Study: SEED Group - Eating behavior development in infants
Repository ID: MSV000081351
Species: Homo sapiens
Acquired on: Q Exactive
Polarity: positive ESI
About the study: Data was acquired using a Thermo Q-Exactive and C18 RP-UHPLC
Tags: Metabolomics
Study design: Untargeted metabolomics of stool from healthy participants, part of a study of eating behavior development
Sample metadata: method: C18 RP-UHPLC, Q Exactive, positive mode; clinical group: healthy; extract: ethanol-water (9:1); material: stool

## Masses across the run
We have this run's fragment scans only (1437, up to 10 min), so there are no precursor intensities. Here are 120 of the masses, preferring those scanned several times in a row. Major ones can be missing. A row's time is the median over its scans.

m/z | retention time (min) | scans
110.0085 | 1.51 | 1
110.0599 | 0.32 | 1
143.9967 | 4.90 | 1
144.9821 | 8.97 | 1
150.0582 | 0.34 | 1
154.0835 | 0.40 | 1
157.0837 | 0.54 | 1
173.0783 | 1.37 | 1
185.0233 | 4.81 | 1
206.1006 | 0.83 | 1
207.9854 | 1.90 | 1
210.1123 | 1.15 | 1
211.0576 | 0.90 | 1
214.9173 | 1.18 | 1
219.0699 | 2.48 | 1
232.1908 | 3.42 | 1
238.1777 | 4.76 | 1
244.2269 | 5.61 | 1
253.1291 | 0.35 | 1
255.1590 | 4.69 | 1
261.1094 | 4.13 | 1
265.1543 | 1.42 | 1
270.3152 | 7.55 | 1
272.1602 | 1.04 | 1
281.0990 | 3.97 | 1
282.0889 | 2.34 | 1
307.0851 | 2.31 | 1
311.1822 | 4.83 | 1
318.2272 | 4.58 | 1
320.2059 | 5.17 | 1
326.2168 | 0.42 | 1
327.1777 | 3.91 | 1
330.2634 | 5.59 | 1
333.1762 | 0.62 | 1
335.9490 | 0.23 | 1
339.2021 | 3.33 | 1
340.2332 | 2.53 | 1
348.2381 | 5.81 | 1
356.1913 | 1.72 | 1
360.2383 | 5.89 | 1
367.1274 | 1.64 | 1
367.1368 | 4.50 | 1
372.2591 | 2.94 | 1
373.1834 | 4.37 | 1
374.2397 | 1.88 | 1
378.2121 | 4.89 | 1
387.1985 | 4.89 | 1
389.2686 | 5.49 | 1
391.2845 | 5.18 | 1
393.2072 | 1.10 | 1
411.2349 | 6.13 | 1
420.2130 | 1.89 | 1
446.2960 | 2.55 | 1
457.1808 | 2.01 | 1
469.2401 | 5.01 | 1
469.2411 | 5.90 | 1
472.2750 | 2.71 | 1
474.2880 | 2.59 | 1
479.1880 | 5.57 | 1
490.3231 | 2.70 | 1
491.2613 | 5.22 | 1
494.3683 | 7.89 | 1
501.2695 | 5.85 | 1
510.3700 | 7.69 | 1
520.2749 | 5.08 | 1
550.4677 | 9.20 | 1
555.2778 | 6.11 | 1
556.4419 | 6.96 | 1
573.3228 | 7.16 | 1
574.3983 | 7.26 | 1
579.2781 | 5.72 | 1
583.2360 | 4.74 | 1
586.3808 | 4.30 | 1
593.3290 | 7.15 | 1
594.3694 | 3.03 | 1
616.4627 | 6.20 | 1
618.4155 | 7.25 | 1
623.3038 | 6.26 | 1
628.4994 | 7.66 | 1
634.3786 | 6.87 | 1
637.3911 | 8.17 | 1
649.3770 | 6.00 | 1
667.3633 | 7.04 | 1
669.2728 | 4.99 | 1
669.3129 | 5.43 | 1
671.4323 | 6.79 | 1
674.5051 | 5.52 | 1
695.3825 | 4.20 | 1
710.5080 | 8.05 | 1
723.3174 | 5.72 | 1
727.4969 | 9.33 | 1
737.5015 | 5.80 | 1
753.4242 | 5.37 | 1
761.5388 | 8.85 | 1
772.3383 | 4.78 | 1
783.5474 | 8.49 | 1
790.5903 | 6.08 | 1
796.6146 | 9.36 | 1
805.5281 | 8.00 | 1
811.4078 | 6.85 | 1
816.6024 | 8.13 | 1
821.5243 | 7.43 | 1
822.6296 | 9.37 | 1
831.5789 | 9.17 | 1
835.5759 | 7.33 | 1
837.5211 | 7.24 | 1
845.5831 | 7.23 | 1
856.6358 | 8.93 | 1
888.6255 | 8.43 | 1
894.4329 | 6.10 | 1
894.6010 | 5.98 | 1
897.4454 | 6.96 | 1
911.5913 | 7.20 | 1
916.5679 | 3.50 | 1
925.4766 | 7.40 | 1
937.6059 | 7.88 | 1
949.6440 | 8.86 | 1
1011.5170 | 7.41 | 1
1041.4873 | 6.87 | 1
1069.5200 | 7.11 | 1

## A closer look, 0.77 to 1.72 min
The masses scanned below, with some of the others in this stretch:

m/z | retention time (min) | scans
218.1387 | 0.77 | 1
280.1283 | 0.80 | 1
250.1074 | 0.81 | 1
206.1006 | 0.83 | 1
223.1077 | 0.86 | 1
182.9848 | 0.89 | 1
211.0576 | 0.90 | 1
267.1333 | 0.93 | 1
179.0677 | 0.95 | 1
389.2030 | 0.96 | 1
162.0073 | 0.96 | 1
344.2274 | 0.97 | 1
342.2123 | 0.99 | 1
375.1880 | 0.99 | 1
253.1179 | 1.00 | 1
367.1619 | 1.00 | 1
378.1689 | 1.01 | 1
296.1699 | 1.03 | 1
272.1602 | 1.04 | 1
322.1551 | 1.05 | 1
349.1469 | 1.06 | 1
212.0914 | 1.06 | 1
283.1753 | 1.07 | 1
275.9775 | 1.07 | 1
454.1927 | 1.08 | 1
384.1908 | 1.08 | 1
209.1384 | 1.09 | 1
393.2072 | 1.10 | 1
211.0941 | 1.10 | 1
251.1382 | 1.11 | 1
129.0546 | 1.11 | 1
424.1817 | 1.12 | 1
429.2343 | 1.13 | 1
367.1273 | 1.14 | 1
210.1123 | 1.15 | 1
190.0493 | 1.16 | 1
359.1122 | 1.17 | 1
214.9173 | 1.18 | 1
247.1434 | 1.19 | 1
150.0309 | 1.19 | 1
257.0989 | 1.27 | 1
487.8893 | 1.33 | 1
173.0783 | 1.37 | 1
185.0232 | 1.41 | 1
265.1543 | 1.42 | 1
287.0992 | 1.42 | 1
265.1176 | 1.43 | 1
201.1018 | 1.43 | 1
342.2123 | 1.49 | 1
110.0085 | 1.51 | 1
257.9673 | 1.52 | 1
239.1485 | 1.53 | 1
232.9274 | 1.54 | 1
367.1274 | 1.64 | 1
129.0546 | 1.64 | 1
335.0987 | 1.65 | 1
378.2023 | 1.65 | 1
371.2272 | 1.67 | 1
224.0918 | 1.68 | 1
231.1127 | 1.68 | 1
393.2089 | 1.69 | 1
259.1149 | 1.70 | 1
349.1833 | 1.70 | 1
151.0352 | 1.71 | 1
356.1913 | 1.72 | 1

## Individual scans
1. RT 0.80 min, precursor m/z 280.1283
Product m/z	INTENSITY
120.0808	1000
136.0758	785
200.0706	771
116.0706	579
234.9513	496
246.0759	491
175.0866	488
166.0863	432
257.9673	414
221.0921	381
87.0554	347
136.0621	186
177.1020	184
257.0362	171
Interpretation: Formula C13H17N3O4, ion [M+H]+. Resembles asparaginyl-phenylalanine (NC(=O)CC(N)C(=O)NC(Cc1ccccc1)C(=O)O) but not peak for peak; possibly an isomer. (Organic acids and derivatives > Carboxylic acids and derivatives).
Peak assignments: 221.0921 C11H13N2O3+ (loss of C2H5NO); 200.0706 C12H10NO2+; 177.1020 C10H13N2O+; 175.0866 C10H11N2O+; 166.0863 C9H12NO2+; 120.0808 C8H10N+; 87.0554 C3H7N2O+

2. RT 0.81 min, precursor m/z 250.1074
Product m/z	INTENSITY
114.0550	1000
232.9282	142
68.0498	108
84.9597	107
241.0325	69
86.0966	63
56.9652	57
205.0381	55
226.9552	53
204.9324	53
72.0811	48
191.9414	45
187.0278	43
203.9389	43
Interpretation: Best ion formula, uncertain: C13H16NO4+.
Peak assignments: 114.0550 C5H8NO2+; 86.0966 C5H12N+; 72.0811 C4H10N+; 68.0498 C4H6N+

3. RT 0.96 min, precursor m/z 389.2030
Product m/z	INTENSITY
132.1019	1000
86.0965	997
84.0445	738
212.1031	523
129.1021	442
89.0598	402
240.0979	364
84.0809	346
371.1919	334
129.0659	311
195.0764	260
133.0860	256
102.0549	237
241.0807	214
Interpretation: Ion C16H29N4O7+, likely [M+H]+ of C16H28N4O7; structure open. Likely class: Carboxylic acids and derivatives.
Chance of each structure for C16H28N4O7 [M+H]+: Gln-Glu-Leu, CC(C)CC(NC(=O)C(CCC(=O)O)NC(=O)C(N)CCC(N)=O)C(=O)O: 0.34; Gln-Glu-Ile, CCC(C)C(NC(=O)C(CCC(=O)O)NC(=O)C(N)CCC(N)=O)C(=O)O: 0.09; Glu-Gln-Leu, CC(C)CC(NC(=O)C(CCC(N)=O)NC(=O)C(N)CCC(=O)O)C(=O)O: 0.08; none of these: 0.49
Peak assignments: 371.1919 C16H27N4O6+ (loss of H2O); 241.0807 C10H13N2O5+; 240.0979 C10H14N3O4+; 212.1031 C9H14N3O3+; 195.0764 C9H11N2O3+; 132.1019 C6H14NO2+; 129.1021 C6H13N2O+; 129.0659 C5H9N2O2+; 102.0549 C4H8NO2+; 89.0598 C4H9O2+; 86.0965 C5H12N+; 84.0809 C5H10N+; 84.0445 C4H6NO+

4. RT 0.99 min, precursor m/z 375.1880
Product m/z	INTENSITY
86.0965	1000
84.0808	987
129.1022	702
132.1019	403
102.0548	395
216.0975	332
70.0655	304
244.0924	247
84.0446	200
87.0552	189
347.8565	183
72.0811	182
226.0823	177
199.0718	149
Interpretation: Ion C15H27N4O7+, likely [M+H]+ of C15H26N4O7; structure open.
Chance of each structure for C15H26N4O7 [M+H]+: Asn-Glu-Ile, CCC(C)C(NC(=O)C(CCC(=O)O)NC(=O)C(N)CC(N)=O)C(=O)O: 0.09; Asn-Glu-Leu, CC(C)CC(NC(=O)C(CCC(=O)O)NC(=O)C(N)CC(N)=O)C(=O)O: 0.06; none of these: 0.85
Peak assignments: 244.0924 C9H14N3O5+; 226.0823 C9H12N3O4+; 216.0975 C8H14N3O4+; 199.0718 C8H11N2O4+; 132.1019 C6H14NO2+; 129.1022 C6H13N2O+; 102.0548 C4H8NO2+; 87.0552 C3H7N2O+; 86.0965 C5H12N+; 84.0808 C5H10N+; 84.0446 C4H6NO+; 72.0811 C4H10N+; 70.0655 C4H8N+

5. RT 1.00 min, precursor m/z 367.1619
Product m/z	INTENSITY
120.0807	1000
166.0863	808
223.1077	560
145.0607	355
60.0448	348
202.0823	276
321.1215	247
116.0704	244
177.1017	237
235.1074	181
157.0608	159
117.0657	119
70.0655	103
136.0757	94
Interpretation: Tentatively NC(CO)C(=O)NCC(=O)NCC(=O)NC(Cc1ccccc1)C(=O)O or a related isomer (C16H22N4O6, [M+H]+). Likely class: Polypeptides.
Chance of each structure for C16H22N4O6 [M+H]+: NC(CO)C(=O)NCC(=O)NCC(=O)NC(Cc1ccccc1)C(=O)O: 0.26; none of these: 0.74
Peak assignments: 235.1074 C12H15N2O3+; 223.1077 C11H15N2O3+; 202.0823 C7H12N3O4+; 177.1017 C10H13N2O+; 166.0863 C9H12NO2+; 157.0608 C6H9N2O3+; 145.0607 C5H9N2O3+; 136.0757 C8H10NO+; 120.0807 C8H10N+; 117.0657 C4H9N2O2+; 116.0704 C5H10NO2+; 70.0655 C4H8N+; 60.0448 C2H6NO+

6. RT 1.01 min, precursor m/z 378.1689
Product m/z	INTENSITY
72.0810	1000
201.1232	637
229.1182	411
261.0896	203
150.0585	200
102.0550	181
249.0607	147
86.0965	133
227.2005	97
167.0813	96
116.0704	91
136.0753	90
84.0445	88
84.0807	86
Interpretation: Ion C15H28N3O6S+, likely [M+H]+ of C15H27N3O6S; structure open. Likely class: Polypeptides.
Chance of each structure for C15H27N3O6S [M+H]+: Val-Glu-Met, CSCCC(NC(=O)C(CCC(=O)O)NC(=O)C(N)C(C)C)C(=O)O: 0.50; none of these: 0.50
Peak assignments: 261.0896 C10H17N2O4S+; 229.1182 C10H17N2O4+; 227.2005 C14H27O2+; 201.1232 C9H17N2O3+; 167.0813 C8H11N2O2+; 150.0585 C5H12NO2S+; 136.0753 C8H10NO+; 116.0704 C5H10NO2+; 102.0550 C4H8NO2+; 86.0965 C5H12N+; 84.0807 C5H10N+; 84.0445 C4H6NO+; 72.0810 C4H10N+

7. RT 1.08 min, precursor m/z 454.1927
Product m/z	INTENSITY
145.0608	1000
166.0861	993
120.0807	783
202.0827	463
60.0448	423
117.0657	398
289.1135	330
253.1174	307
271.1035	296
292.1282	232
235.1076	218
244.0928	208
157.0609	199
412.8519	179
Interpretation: Ion C19H28N5O8+, likely [M+H]+ of C19H27N5O8; structure open. Likely class: Polypeptides.
Peak assignments: 292.1282 C14H18N3O4+; 289.1135 C10H17N4O6+; 271.1035 C10H15N4O5+; 253.1174 C12H17N2O4+; 244.0928 C9H14N3O5+; 235.1076 C12H15N2O3+; 202.0827 C7H12N3O4+; 166.0861 C9H12NO2+; 157.0609 C6H9N2O3+; 145.0608 C5H9N2O3+; 120.0807 C8H10N+; 117.0657 C4H9N2O2+; 60.0448 C2H6NO+

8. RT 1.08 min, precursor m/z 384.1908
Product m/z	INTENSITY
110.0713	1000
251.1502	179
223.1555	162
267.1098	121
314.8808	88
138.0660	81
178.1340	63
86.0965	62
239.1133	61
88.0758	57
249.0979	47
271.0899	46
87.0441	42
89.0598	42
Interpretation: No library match. No confident formula. Fragments with one fitting formula: 138.0660 C6H8N3O+, 110.0713 C5H8N3+, 88.0758 C4H10NO+, 86.0965 C5H12N+. Often a marker: 110.0713 (histidine immonium); isomers are possible.

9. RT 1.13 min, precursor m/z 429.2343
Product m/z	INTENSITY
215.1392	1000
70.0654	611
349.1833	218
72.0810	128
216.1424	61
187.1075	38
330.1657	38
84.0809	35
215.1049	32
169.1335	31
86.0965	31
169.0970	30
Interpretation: Ion C19H33N4O7+, likely [M+H]+ of C19H32N4O7; structure open. Likely class: Polypeptides.
Chance of each structure for C19H32N4O7 [M+H]+: CC(C)C(N)C(=O)NC(CC(=O)O)C(=O)N1CCCC1C(=O)NC(C(=O)O)C(C)C (in silico): 0.22; none of these: 0.78
Peak assignments: 215.1392 C10H19N2O3+; 72.0810 C4H10N+; 70.0654 C4H8N+

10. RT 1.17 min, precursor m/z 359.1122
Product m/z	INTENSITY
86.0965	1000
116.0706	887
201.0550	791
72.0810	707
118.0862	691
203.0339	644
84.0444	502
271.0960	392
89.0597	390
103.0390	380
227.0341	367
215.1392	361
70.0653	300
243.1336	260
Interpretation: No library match. No confident formula. Fragments with one fitting formula: 118.0862 C5H12NO2+, 116.0706 C5H10NO2+, 103.0390 C4H7O3+, 89.0597 C4H9O2+, 86.0965 C5H12N+, 84.0444 C4H6NO+, 72.0810 C4H10N+, 70.0653 C4H8N+. Often a marker: 89.0597 (polyethylene glycol unit), 86.0965 (leucine or isoleucine immonium), 84.0444 (glutamate or glutamine fragment); isomers are possible.

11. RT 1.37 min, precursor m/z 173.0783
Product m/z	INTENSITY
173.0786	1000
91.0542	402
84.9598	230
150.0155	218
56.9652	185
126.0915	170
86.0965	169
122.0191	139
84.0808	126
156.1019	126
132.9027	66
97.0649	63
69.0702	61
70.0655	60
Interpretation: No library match. No confident formula. Fragments with one fitting formula: 70.0655 C4H8N+.

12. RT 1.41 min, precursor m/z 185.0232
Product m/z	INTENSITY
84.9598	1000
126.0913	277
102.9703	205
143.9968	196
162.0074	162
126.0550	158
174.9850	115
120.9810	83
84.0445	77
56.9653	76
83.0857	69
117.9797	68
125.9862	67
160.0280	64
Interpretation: Probably not a sample metabolite as such: calcium adduct ion, CaC5H9N2O3+.

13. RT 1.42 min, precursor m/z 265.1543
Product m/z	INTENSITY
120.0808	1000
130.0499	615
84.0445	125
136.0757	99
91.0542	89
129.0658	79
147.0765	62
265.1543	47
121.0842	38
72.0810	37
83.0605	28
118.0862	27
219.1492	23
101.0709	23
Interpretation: Tentatively Phenylalanylvaline, CC(C)C(NC(=O)C(N)Cc1ccccc1)C(=O)O or a related isomer (C14H20N2O3, [M+H]+). Likely class: Carboxylic acids and derivatives.
Peak assignments: 265.1543 C14H21N2O3+ (precursor); 147.0765 C5H11N2O3+; 136.0757 C8H10NO+; 130.0499 C5H8NO3+; 129.0658 C5H9N2O2+; 120.0808 C8H10N+; 91.0542 C7H7+; 84.0445 C4H6NO+

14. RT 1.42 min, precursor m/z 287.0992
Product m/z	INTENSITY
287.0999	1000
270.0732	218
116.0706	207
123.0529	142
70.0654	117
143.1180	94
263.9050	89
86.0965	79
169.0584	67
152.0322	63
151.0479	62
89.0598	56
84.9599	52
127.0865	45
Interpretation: [M+Na]+ of C13H16N2O4; best candidate, uncertain: Phenylacetylglutamine, NC(=O)CCC(NC(=O)Cc1ccccc1)C(=O)O. Likely class: Carboxylic acids and derivatives.
Chance of each structure for C13H16N2O4 [M+Na]+: Phenylacetylglutamine, NC(=O)CCC(NC(=O)Cc1ccccc1)C(=O)O: 0.58; none of these: 0.42
Peak assignments: 287.0999 C13H16N2NaO4+ (precursor); 270.0732 C13H13NNaO4+ (loss of NH3); 169.0584 C5H10N2NaO3+; 152.0322 C5H7NNaO3+; 151.0479 C5H8N2NaO2+; 127.0865 C6H11N2O+; 123.0529 C4H8N2NaO+; 116.0706 C5H10NO2+; 89.0598 C4H9O2+; 86.0965 C5H12N+; 70.0654 C4H8N+

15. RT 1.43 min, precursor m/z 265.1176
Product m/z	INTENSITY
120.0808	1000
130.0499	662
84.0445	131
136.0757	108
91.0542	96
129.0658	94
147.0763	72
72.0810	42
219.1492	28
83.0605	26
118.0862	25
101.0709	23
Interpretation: Comes out with scan 14, and together they fit one molecule, C13H16N2O4, as [M+Na]+ there and [M+H]+ here. Likely Phenylacetylglutamine, NC(=O)CCC(NC(=O)Cc1ccccc1)C(=O)O (C13H16N2O4, [M+H]+). Likely class: Carboxylic acids and derivatives.
Chance of each structure for C13H16N2O4 [M+H]+: Phenylacetylglutamine, NC(=O)CCC(NC(=O)Cc1ccccc1)C(=O)O: 0.83; none of these: 0.17
Peak assignments: 147.0763 C5H11N2O3+ (*NC(CCC(N)=O)C(=O)O); 136.0757 C8H10NO+ (*NC(=O)Cc1ccccc1); 130.0499 C5H8NO3+ (*C(CCC(N)=O)C(=O)O); 129.0658 C5H9N2O2+; 120.0808 C8H10N+; 91.0542 C7H7+ benzyl/tropylium; 84.0445 C4H6NO+; 72.0810 C4H10N+

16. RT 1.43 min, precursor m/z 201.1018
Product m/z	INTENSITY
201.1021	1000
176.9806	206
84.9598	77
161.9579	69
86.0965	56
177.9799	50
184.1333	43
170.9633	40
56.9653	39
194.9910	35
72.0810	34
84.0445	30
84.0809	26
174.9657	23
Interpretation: Best ion formula, uncertain: C12H13N2O+. May be an in-source fragment.

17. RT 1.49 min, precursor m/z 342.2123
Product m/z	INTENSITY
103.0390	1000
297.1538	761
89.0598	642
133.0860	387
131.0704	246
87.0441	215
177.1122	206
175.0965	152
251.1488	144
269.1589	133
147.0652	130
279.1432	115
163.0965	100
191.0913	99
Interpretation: Tentatively CCOC(=O)COCCOCCOCCOCCOCCO or a related isomer (C14H28O8, [M+NH4]+).
Chance of each structure for C14H28O8 [M+NH4]+: CCOC(=O)COCCOCCOCCOCCOCCO: 0.42; none of these: 0.58
Peak assignments: 297.1538 C12H25O8+ (loss of C2H7N); 279.1432 C12H23O7+; 269.1589 C11H25O7+ (loss of C3H7NO); 251.1488 C11H23O6+ (loss of C3H9NO2); 177.1122 C8H17O4+; 175.0965 C8H15O4+; 163.0965 C7H15O4+; 147.0652 C6H11O4+; 131.0704 C6H11O3+; 103.0390 C4H7O3+; 89.0598 C4H9O2+; 87.0441 C4H7O2+

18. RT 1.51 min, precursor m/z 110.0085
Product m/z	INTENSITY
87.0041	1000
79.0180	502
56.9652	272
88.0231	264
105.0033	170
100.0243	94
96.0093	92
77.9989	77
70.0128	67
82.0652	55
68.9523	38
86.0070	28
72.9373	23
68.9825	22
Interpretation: Probably not a sample metabolite as such: magnesium adduct ion, MgC3H4NO2+.

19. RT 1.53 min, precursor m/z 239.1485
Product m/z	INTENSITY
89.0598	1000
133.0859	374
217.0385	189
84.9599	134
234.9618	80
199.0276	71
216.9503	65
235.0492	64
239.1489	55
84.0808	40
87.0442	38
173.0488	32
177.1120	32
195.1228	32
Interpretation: Likely pentaethylene glycol, OCCOCCOCCOCCOCCO (C10H22O6, [M+H]+). Likely class: Organooxygen compounds.
Chance of each structure for C10H22O6 [M+H]+: pentaethylene glycol, OCCOCCOCCOCCOCCO: 0.84; none of these: 0.16
Peak assignments: 239.1489 C10H23O6+ (precursor); 89.0598 C4H9O2+ (*CCOCCO)

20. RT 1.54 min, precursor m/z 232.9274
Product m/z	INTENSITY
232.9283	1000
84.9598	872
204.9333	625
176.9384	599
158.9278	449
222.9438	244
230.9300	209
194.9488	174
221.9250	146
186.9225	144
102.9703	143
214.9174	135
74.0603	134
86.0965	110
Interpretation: Reads as inorganic or metal-containing ion.

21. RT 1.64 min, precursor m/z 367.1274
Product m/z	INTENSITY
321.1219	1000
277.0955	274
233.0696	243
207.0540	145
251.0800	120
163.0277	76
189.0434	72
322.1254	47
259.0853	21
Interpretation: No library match. Candidate ion formulas, none certain: C12H23N4O7S+, score 0.19; C16H25NaO6P+, score 0.10. Precursor loses CH2O2 to 321.1219.

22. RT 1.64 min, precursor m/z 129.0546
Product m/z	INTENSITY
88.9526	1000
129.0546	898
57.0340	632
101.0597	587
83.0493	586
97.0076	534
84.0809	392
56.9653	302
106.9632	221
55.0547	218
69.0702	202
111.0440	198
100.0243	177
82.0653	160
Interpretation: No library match. No confident formula. Precursor loses H2O to 111.0440, CO to 101.0597, CH2O2 to 83.0493, C2H2O3 to 55.0547. Fragments with one fitting formula: 111.0440 C6H7O2+, 101.0597 C5H9O2+, 83.0493 C5H7O+, 69.0702 C5H9+, 57.0340 C3H5O+, 55.0547 C4H7+.

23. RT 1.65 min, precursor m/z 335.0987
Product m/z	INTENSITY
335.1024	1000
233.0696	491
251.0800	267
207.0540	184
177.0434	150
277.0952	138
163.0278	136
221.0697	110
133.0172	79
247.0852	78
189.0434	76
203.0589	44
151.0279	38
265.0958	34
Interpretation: Reads as metal adduct ion.

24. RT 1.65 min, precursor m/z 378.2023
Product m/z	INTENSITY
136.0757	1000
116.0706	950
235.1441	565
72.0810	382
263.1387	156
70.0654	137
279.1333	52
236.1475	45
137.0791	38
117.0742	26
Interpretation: Ion C19H28N3O5+, likely [M+H]+ of C19H27N3O5; structure open. Likely class: Carboxylic acids and derivatives.
Chance of each structure for C19H27N3O5 [M+H]+: Val-Tyr-Pro, CC(C)C(N)C(=O)NC(Cc1ccc(O)cc1)C(=O)N1CCCC1C(=O)O: 0.27; Tyr-Val-Pro, CC(C)C(NC(=O)C(N)Cc1ccc(O)cc1)C(=O)N1CCCC1C(=O)O: 0.20; none of these: 0.53
Peak assignments: 279.1333 C14H19N2O4+ (loss of C5H9NO); 263.1387 C14H19N2O3+; 235.1441 C13H19N2O2+; 136.0757 C8H10NO+; 116.0706 C5H10NO2+; 72.0810 C4H10N+; 70.0654 C4H8N+

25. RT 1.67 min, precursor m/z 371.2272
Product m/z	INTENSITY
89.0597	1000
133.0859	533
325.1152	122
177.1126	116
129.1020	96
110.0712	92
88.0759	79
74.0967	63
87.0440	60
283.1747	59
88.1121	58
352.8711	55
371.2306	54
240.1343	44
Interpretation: Likely Octaethylene glycol, OCCOCCOCCOCCOCCOCCOCCOCCO (C16H34O9, [M+H]+).
Chance of each structure for C16H34O9 [M+H]+: Octaethylene glycol, OCCOCCOCCOCCOCCOCCOCCOCCO: 0.81; none of these: 0.19
Peak assignments: 371.2306 C16H35O9+ (precursor); 283.1747 C12H27O7+ (*OCCOCCOCCOCCOCCOCCO); 177.1126 C8H17O4+ (*CCOCCOCCOCCO); 89.0597 C4H9O2+ (*CCOCCO); 87.0440 C4H7O2+

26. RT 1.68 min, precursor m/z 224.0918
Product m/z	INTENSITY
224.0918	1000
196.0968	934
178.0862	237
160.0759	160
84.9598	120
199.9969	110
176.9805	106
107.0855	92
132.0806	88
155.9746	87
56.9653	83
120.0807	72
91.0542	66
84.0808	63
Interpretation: Ion C11H14NO4+, likely [M+H]+ of C11H13NO4; structure open.
Peak assignments: 224.0918 C11H14NO4+ (precursor); 196.0968 C10H14NO3+ (loss of CO); 178.0862 C10H12NO2+ (loss of CH2O2); 160.0759 C10H10NO+ (loss of CH2O2 + H2O); 132.0806 C9H10N+ (loss of C2H4O4); 120.0807 C8H10N+; 107.0855 C8H11+; 91.0542 C7H7+; 84.0808 C5H10N+

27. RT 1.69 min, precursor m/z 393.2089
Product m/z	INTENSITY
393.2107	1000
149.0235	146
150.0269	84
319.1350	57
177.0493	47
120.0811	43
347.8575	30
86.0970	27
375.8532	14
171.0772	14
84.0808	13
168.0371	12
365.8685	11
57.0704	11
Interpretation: Comes out with scan 25, and the two masses fit one molecule, C16H34O9, as [M+H]+ there and [M+Na]+ here. Without that clue: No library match. No confident formula. Fragments with one fitting formula: 120.0811 C8H10N+, 86.0970 C5H12N+, 84.0808 C5H10N+, 57.0704 C4H9+. Often a marker: 120.0811 (phenylalanine immonium), 86.0970 (leucine or isoleucine immonium); isomers are possible.

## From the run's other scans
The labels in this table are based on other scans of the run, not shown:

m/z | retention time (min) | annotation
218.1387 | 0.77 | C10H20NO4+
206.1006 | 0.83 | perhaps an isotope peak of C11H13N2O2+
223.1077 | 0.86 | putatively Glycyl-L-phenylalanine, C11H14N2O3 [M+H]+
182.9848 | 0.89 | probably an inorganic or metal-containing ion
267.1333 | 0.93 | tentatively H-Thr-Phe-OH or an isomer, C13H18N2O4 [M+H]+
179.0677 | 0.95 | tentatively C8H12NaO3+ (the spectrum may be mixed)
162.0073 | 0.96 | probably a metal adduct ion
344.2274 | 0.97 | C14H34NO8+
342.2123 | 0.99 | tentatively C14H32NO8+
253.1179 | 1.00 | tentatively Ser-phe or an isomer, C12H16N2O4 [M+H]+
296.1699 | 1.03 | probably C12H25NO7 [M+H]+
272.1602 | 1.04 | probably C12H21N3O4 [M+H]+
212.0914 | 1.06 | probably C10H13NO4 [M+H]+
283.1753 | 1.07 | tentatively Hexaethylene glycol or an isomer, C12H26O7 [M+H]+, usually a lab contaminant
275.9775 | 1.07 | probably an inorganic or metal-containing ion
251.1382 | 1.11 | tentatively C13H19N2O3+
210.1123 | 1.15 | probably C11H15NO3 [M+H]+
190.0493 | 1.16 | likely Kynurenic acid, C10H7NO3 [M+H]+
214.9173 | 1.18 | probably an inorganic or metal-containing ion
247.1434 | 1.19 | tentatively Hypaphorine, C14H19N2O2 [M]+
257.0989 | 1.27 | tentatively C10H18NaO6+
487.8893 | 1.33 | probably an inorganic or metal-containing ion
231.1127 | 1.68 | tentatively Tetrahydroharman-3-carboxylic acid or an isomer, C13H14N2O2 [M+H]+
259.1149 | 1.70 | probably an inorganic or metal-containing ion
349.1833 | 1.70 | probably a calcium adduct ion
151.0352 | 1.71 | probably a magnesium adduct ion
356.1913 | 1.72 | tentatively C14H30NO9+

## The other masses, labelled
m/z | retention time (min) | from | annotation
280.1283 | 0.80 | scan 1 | tentatively asparaginyl-phenylalanine or an isomer, C13H17N3O4 [M+H]+
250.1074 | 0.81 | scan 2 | tentatively C13H16NO4+
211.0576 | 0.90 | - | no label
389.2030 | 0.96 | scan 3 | probably C16H28N4O7 [M+H]+
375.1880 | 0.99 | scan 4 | probably C15H26N4O7 [M+H]+
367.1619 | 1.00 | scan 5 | tentatively NC(CO)C(=O)NCC(=O)NCC(=O)NC(Cc1ccccc1)C(=O)O or an isomer, C16H22N4O6 [M+H]+
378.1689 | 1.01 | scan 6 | probably C15H27N3O6S [M+H]+
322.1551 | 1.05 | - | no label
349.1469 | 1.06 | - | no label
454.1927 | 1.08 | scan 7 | probably C19H27N5O8 [M+H]+
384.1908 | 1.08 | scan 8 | no label
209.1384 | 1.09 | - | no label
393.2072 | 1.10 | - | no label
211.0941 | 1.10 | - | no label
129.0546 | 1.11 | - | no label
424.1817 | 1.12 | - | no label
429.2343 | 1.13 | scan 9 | probably C19H32N4O7 [M+H]+
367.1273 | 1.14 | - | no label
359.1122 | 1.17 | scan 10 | no label
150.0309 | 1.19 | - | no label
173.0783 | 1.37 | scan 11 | no label
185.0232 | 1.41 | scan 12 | probably a calcium adduct ion
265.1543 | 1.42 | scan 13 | tentatively Phenylalanylvaline or an isomer, C14H20N2O3 [M+H]+
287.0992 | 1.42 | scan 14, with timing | probably [M+Na]+ of the molecule that gives 265.1176 (likely Phenylacetylglutamine)
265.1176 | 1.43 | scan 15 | likely Phenylacetylglutamine, C13H16N2O4 [M+H]+
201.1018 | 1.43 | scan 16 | tentatively C12H13N2O+
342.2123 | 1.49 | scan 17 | tentatively CCOC(=O)COCCOCCOCCOCCOCCO or an isomer, C14H28O8 [M+NH4]+, usually a lab contaminant
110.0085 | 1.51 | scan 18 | probably a magnesium adduct ion
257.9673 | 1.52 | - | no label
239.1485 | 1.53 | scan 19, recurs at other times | likely pentaethylene glycol, C10H22O6 [M+H]+, usually a lab contaminant (perhaps background, or a peak's tail)
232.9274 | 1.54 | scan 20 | probably an inorganic or metal-containing ion
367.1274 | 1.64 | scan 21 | no label
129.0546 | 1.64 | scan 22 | no label
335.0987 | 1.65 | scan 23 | probably a metal adduct ion
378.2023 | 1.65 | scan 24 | probably C19H27N3O5 [M+H]+
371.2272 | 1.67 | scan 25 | likely Octaethylene glycol, C16H34O9 [M+H]+, usually a lab contaminant
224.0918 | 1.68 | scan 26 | probably C11H13NO4 [M+H]+
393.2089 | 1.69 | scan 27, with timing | probably [M+Na]+ of the molecule that gives 371.2272 (likely Octaethylene glycol), usually a lab contaminant

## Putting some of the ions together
- At 1.43 min, 2 masses probably come from one molecule, likely Phenylacetylglutamine (C13H16N2O4): 265.1176 [M+H]+ and 287.0992 [M+Na]+.
- At 1.67 min, 2 masses probably come from one molecule, likely Octaethylene glycol (C16H34O9), usually a lab contaminant: 371.2272 [M+H]+ and 393.2089 [M+Na]+.